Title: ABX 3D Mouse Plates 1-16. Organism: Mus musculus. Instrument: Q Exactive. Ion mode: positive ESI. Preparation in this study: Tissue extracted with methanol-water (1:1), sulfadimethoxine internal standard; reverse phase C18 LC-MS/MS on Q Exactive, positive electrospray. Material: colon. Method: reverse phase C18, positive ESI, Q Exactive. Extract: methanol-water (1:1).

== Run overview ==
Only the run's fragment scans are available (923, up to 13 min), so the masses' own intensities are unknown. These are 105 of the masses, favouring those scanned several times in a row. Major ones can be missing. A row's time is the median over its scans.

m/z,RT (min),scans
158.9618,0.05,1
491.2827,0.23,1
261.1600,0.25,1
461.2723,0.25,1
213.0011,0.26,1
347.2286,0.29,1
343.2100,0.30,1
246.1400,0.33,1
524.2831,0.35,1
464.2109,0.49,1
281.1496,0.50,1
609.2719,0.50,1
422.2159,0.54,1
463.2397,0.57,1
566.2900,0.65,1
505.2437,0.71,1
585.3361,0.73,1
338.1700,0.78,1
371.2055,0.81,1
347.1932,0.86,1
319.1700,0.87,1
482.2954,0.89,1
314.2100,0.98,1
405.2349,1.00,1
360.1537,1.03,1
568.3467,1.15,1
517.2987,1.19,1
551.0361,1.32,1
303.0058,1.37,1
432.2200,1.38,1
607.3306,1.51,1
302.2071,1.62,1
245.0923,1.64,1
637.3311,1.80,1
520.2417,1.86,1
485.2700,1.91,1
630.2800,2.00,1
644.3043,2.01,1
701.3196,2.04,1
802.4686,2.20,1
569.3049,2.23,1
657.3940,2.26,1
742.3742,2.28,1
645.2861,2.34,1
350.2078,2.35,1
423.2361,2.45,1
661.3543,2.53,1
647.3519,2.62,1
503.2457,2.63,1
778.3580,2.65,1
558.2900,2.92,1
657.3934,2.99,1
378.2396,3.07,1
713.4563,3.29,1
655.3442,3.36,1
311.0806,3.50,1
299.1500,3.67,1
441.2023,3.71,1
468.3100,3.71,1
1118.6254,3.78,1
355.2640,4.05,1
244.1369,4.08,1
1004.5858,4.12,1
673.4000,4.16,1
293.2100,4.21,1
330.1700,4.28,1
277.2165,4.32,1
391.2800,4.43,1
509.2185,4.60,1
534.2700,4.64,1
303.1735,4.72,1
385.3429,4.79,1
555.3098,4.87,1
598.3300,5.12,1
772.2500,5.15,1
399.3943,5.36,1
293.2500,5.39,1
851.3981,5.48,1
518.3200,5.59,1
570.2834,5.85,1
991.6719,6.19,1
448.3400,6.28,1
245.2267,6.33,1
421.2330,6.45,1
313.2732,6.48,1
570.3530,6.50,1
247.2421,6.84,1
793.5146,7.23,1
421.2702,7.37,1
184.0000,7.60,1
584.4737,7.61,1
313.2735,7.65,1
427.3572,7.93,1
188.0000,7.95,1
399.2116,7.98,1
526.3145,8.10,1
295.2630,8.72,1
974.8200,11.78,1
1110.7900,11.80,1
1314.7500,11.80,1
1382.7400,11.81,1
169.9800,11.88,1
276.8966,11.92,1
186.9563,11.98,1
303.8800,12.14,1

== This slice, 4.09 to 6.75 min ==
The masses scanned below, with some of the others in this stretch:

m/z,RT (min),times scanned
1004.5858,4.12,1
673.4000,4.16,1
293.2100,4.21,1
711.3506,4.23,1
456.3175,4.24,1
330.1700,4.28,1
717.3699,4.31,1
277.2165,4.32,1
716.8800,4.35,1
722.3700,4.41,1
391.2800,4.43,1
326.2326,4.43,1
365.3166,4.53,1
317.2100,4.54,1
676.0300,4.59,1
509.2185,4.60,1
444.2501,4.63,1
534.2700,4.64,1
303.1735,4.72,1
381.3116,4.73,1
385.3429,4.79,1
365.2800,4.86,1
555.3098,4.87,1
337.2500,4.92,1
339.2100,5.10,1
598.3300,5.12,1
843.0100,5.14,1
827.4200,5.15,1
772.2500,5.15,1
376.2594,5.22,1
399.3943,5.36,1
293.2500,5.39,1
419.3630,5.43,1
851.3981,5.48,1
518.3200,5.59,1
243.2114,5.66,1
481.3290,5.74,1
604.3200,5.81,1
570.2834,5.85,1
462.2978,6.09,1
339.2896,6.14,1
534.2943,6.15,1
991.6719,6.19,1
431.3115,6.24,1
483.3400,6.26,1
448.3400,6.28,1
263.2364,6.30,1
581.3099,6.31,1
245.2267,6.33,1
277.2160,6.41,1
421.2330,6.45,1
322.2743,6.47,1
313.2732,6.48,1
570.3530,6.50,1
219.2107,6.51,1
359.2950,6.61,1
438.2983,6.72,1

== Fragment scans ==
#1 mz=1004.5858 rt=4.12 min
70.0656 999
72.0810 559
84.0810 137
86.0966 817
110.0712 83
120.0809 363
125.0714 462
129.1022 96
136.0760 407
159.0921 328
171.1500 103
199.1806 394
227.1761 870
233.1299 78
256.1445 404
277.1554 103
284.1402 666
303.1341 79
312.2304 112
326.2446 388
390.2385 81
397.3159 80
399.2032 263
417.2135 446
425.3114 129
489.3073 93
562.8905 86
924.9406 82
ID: By mass alone: 171.1500 C9H19N2O+, 159.0921 C10H11N2+, 136.0760 C8H10NO+, 129.1022 C6H13N2O+, 125.0714 C6H9N2O+, 120.0809 C8H10N+, 110.0712 C5H8N3+, 86.0966 C5H12N+, 84.0810 C5H10N+, 72.0810 C4H10N+, 70.0656 C4H8N+. No confident formula. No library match.

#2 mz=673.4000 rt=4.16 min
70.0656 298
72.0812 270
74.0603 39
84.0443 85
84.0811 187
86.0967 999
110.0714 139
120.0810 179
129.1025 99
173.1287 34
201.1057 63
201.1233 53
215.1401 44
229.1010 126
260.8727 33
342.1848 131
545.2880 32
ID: By mass alone: 129.1025 C6H13N2O+, 120.0810 C8H10N+, 110.0714 C5H8N3+, 86.0967 C5H12N+, 84.0811 C5H10N+, 84.0443 C4H6NO+, 72.0812 C4H10N+, 70.0656 C4H8N+. No confident formula. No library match.

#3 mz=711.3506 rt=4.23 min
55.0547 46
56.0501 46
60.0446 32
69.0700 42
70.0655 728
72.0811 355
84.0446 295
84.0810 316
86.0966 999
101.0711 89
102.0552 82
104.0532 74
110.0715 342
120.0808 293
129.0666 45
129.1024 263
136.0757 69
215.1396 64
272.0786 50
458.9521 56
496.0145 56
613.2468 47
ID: By mass alone: 136.0757 C8H10NO+, 129.1024 C6H13N2O+, 120.0808 C8H10N+, 110.0715 C5H8N3+, 102.0552 C4H8NO2+, 101.0711 C4H9N2O+, 86.0966 C5H12N+, 84.0810 C5H10N+, 84.0446 C4H6NO+, 72.0811 C4H10N+, 70.0655 C4H8N+. No confident formula. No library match.

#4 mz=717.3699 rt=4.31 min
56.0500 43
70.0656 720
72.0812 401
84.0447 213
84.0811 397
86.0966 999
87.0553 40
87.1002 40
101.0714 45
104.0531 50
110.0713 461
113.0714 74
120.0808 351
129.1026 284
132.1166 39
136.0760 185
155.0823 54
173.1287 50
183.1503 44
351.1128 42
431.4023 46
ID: By mass alone: 173.1287 C8H17N2O2+, 155.0823 C7H11N2O2+, 136.0760 C8H10NO+, 129.1026 C6H13N2O+, 120.0808 C8H10N+, 113.0714 C5H9N2O+, 110.0713 C5H8N3+, 86.0966 C5H12N+, 84.0811 C5H10N+, 84.0447 C4H6NO+, 72.0812 C4H10N+, 70.0656 C4H8N+. No confident formula. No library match.

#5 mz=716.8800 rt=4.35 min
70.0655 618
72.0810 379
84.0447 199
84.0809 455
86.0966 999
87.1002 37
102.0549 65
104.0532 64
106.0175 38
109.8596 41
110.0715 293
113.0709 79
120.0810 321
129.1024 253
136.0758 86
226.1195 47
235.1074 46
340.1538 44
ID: By mass alone: 136.0758 C8H10NO+, 129.1024 C6H13N2O+, 120.0810 C8H10N+, 113.0709 C5H9N2O+, 110.0715 C5H8N3+, 102.0549 C4H8NO2+, 86.0966 C5H12N+, 84.0809 C5H10N+, 84.0447 C4H6NO+, 72.0810 C4H10N+, 70.0655 C4H8N+. No confident formula. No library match.

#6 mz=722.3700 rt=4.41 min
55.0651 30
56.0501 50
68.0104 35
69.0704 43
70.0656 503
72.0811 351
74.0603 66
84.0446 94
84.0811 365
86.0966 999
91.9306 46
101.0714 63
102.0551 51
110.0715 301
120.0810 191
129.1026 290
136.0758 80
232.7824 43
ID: By mass alone: 136.0758 C8H10NO+, 129.1026 C6H13N2O+, 120.0810 C8H10N+, 110.0715 C5H8N3+, 102.0551 C4H8NO2+, 101.0714 C4H9N2O+, 86.0966 C5H12N+, 84.0811 C5H10N+, 84.0446 C4H6NO+, 74.0603 C3H8NO+, 72.0811 C4H10N+, 70.0656 C4H8N+. No confident formula. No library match.

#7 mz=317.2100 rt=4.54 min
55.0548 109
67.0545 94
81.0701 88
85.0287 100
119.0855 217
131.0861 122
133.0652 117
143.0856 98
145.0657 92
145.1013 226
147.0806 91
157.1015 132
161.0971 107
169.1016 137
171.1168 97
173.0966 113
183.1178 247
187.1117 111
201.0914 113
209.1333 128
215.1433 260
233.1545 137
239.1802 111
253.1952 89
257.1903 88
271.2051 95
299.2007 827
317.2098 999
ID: Ion formula probably C20H29O3+. A better scan would help confirm this. Estimated probability 0.89.
Peaks:
- 55.0548: C4H7+
- 67.0545: C5H7+
- 81.0701: C6H9+
- 85.0287: C4H5O2+
- 119.0855: C9H11+
- 131.0861: C10H11+
- 133.0652: C9H9O+
- 143.0856: C11H11+
- 145.0657: C10H9O+
- 145.1013: C11H13+
- 147.0806: C10H11O+
- 157.1015: C12H13+
- 161.0971: C11H13O+
- 169.1016: C13H13+
- 171.1168: C13H15+
- 173.0966: C12H13O+
- 183.1178: C14H15+
- 187.1117: C13H15O+
- 201.0914: C13H13O2+
- 215.1433: C15H19O+
- 233.1545: C15H21O2+
- 239.1802: C18H23+
- 253.1952: C19H25+
- 257.1903: C18H25O+
- 271.2051: C19H27O+
- 299.2007: C20H27O2+
- 317.2098: C20H29O3+ (precursor)

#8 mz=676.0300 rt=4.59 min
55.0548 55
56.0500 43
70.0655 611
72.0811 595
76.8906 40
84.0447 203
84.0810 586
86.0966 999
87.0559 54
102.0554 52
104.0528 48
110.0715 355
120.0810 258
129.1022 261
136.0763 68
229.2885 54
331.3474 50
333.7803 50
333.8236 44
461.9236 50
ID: By mass alone: 136.0763 C8H10NO+, 129.1022 C6H13N2O+, 120.0810 C8H10N+, 110.0715 C5H8N3+, 102.0554 C4H8NO2+, 87.0559 C3H7N2O+, 86.0966 C5H12N+, 84.0810 C5H10N+, 84.0447 C4H6NO+, 72.0811 C4H10N+, 70.0655 C4H8N+, 55.0548 C4H7+. No confident formula. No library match.

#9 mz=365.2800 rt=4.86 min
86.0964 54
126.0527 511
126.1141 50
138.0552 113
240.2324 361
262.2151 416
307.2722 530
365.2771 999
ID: By mass alone: 138.0552 C7H8NO2+, 86.0964 C5H12N+. No confident formula. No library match.

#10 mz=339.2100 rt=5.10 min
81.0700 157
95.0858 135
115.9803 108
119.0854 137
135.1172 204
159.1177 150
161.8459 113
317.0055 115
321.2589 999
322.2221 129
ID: By mass alone: 159.1177 C12H15+, 135.1172 C10H15+, 119.0854 C9H11+, 95.0858 C7H11+, 81.0700 C6H9+. No confident formula. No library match.

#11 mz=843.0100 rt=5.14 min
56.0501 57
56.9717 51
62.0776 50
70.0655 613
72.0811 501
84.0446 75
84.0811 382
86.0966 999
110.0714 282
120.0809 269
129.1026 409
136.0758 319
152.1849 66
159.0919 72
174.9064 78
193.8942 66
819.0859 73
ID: By mass alone: 159.0919 C10H11N2+, 136.0758 C8H10NO+, 129.1026 C6H13N2O+, 120.0809 C8H10N+, 110.0714 C5H8N3+, 86.0966 C5H12N+, 84.0811 C5H10N+, 84.0446 C4H6NO+, 72.0811 C4H10N+, 70.0655 C4H8N+, 56.0501 C3H6N+. No confident formula. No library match.

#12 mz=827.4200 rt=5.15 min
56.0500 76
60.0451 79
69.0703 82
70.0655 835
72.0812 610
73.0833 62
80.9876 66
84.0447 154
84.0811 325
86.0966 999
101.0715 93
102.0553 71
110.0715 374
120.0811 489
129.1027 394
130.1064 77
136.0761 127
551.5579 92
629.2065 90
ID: By mass alone: 136.0761 C8H10NO+, 129.1027 C6H13N2O+, 120.0811 C8H10N+, 110.0715 C5H8N3+, 102.0553 C4H8NO2+, 101.0715 C4H9N2O+, 86.0966 C5H12N+, 84.0811 C5H10N+, 84.0447 C4H6NO+, 72.0812 C4H10N+, 70.0655 C4H8N+, 69.0703 C5H9+, 60.0451 C2H6NO+, 56.0500 C3H6N+. No confident formula. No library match.

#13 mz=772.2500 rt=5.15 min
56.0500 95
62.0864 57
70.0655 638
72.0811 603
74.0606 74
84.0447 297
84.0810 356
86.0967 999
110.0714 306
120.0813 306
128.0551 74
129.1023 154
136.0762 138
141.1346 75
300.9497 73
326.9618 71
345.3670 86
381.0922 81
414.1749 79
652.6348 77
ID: By mass alone: 136.0762 C8H10NO+, 129.1023 C6H13N2O+, 120.0813 C8H10N+, 110.0714 C5H8N3+, 86.0967 C5H12N+, 84.0810 C5H10N+, 84.0447 C4H6NO+, 74.0606 C3H8NO+, 72.0811 C4H10N+, 70.0655 C4H8N+, 56.0500 C3H6N+. No confident formula. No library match.

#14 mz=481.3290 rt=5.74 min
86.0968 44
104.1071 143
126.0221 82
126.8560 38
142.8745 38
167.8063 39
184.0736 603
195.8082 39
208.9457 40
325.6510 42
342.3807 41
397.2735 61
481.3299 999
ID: By mass alone: 104.1071 C5H14NO+, 86.0968 C5H12N+. No confident formula. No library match.

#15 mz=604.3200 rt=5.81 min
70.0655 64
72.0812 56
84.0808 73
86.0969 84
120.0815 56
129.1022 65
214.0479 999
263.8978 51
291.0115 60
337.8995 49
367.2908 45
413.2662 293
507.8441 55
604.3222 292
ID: By mass alone: 129.1022 C6H13N2O+, 120.0815 C8H10N+, 86.0969 C5H12N+, 84.0808 C5H10N+, 72.0812 C4H10N+, 70.0655 C4H8N+. No confident formula. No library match.

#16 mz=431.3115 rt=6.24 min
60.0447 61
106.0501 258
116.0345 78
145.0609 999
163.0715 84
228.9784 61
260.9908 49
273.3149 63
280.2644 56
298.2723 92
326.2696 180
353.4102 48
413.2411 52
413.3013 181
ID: C22H43N2O6+; most likely C22H42N2O6 as [M+H]+. No structure assigned. Estimated probability 0.97. Likely class: Carboxylic acids and derivatives.
Peaks:
- 60.0447: C2H6NO+
- 106.0501: C3H8NO3+
- 116.0345: C4H6NO3+
- 145.0609: C5H9N2O3+
- 163.0715: C5H11N2O4+
- 280.2644: C18H34NO+
- 326.2696: C19H36NO3+
- 413.3013: C22H41N2O5+

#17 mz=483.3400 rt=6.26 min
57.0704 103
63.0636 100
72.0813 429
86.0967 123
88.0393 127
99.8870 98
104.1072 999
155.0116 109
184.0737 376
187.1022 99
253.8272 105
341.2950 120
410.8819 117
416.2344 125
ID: By mass alone: 104.1072 C5H14NO+, 88.0393 C3H6NO2+, 86.0967 C5H12N+, 72.0813 C4H10N+, 57.0704 C4H9+. No confident formula. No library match.

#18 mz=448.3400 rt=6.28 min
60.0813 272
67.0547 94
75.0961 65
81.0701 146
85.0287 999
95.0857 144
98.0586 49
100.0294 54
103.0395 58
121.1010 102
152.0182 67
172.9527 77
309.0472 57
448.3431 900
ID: Composition C27H46NO4+; not identified further. Estimated probability 1.00. Likely class: Fatty Acyls.
Peaks:
- 60.0813: C3H10N+
- 67.0547: C5H7+
- 81.0701: C6H9+
- 85.0287: C4H5O2+
- 95.0857: C7H11+
- 103.0395: C4H7O3+
- 121.1010: C9H13+
- 448.3431: C27H46NO4+ (precursor)

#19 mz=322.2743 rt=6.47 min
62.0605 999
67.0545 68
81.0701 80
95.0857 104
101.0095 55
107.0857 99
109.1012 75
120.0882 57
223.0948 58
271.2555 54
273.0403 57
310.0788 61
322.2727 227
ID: Lipid: NAE 18:3 (C20H35NO2, [M+H]+).
Peaks:
- 62.0605: C2H8NO+
- 67.0545: C5H7+
- 81.0701: C6H9+
- 95.0857: C7H11+
- 107.0857: C8H11+
- 109.1012: C8H13+
- 322.2727: C20H36NO2+ (precursor)

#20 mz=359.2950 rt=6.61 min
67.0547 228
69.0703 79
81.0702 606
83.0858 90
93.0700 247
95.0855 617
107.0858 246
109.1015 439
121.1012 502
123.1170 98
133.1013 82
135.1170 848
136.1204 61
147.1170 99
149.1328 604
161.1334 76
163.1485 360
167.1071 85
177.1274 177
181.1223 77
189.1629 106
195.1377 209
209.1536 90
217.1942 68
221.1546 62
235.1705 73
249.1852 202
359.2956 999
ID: Lithocholic acid, C24H40O3, [M+H-H2O]+, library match (level 2). SMILES CC(CCC(=O)O)C1CCC2C3CCC4CC(O)CCC4(C)C3CCC12C. (Lipids and lipid-like molecules / Steroids and steroid derivatives).
Peaks:
- 67.0547: C5H7+
- 69.0703: C5H9+
- 81.0702: C6H9+
- 83.0858: C6H11+
- 93.0700: C7H9+
- 95.0855: C7H11+
- 107.0858: C8H11+
- 109.1015: C8H13+
- 121.1012: C9H13+
- 123.1170: C9H15+
- 133.1013: C10H13+
- 135.1170: C10H15+
- 147.1170: C11H15+
- 149.1328: C11H17+
- 161.1334: C12H17+
- 163.1485: C12H19+
- 167.1071: C10H15O2+
- 177.1274: C12H17O+
- 181.1223: C11H17O2+
- 195.1377: C12H19O2+
- 209.1536: C13H21O2+
- 221.1546: C14H21O2+
- 235.1705: C15H23O2+
- 249.1852: C16H25O2+
- 359.2956: C24H39O2+ (precursor)

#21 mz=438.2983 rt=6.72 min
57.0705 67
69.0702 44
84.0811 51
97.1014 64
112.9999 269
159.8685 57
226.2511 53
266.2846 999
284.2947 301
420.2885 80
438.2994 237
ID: Level 3: related to LPE O-18:2, with -C2H2 (-26.0157 Da). Ion C21H45NO6P+, neutral C21H44NO6P. The formula is firmer than the structure.
Peaks:
- 57.0705: C4H9+
- 69.0702: C5H9+
- 84.0811: C5H10N+
- 97.1014: C7H13+
- 266.2846: C18H36N+
- 284.2947: C18H38NO+
- 438.2994: C21H45NO6P+ (precursor)

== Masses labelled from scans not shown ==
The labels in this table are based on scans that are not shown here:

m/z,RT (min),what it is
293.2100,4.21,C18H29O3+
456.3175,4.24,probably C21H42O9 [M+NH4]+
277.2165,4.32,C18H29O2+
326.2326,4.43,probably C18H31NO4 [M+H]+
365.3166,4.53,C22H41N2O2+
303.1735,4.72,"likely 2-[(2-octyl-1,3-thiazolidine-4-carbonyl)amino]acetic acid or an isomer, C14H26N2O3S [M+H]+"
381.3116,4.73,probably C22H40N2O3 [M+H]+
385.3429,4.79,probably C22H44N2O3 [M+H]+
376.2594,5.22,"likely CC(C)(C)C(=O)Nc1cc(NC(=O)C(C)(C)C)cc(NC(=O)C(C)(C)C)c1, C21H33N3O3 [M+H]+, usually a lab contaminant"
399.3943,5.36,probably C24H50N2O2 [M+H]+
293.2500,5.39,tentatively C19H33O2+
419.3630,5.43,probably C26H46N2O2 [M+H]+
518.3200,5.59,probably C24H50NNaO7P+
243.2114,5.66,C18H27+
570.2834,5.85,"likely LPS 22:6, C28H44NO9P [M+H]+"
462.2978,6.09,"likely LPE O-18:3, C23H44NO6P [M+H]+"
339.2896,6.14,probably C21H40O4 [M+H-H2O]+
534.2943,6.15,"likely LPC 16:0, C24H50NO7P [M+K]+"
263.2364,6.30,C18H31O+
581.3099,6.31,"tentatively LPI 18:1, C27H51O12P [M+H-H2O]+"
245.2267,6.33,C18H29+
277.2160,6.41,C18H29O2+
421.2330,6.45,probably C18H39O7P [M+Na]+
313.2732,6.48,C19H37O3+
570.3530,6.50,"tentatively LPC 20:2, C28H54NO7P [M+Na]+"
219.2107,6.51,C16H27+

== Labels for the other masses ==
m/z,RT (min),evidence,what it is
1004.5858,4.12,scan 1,unlabelled
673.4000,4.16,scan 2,unlabelled
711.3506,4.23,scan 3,unlabelled
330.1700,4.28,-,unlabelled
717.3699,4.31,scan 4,unlabelled
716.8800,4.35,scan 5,unlabelled
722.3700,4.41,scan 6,unlabelled
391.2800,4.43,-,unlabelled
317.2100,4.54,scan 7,tentatively C20H29O3+
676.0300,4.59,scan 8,unlabelled
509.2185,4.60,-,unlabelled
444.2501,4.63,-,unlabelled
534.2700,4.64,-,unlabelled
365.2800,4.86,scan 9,unlabelled
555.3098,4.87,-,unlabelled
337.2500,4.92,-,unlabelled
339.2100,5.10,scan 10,unlabelled
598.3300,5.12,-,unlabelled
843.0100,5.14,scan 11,unlabelled
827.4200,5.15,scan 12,unlabelled
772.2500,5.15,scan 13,unlabelled
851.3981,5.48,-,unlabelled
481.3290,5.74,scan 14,unlabelled
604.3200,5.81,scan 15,unlabelled
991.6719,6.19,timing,probably [2M+H]+ of the molecule that gives 534.2943 (likely LPC 16:0)
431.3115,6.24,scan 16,probably C22H42N2O6 [M+H]+
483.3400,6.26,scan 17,unlabelled
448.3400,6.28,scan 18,C27H46NO4+
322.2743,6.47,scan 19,"NAE 18:3, C20H35NO2 [M+H]+"
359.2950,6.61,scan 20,"putatively Lithocholic acid, C24H40O3 [M+H-H2O]+"
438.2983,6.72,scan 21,C21H45NO6P+

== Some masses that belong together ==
- At 6.15 min, 2 masses probably come from one molecule, likely LPC 16:0 (C24H50NO7P): 534.2943 [M+K]+ and 991.6719 [2M+H]+.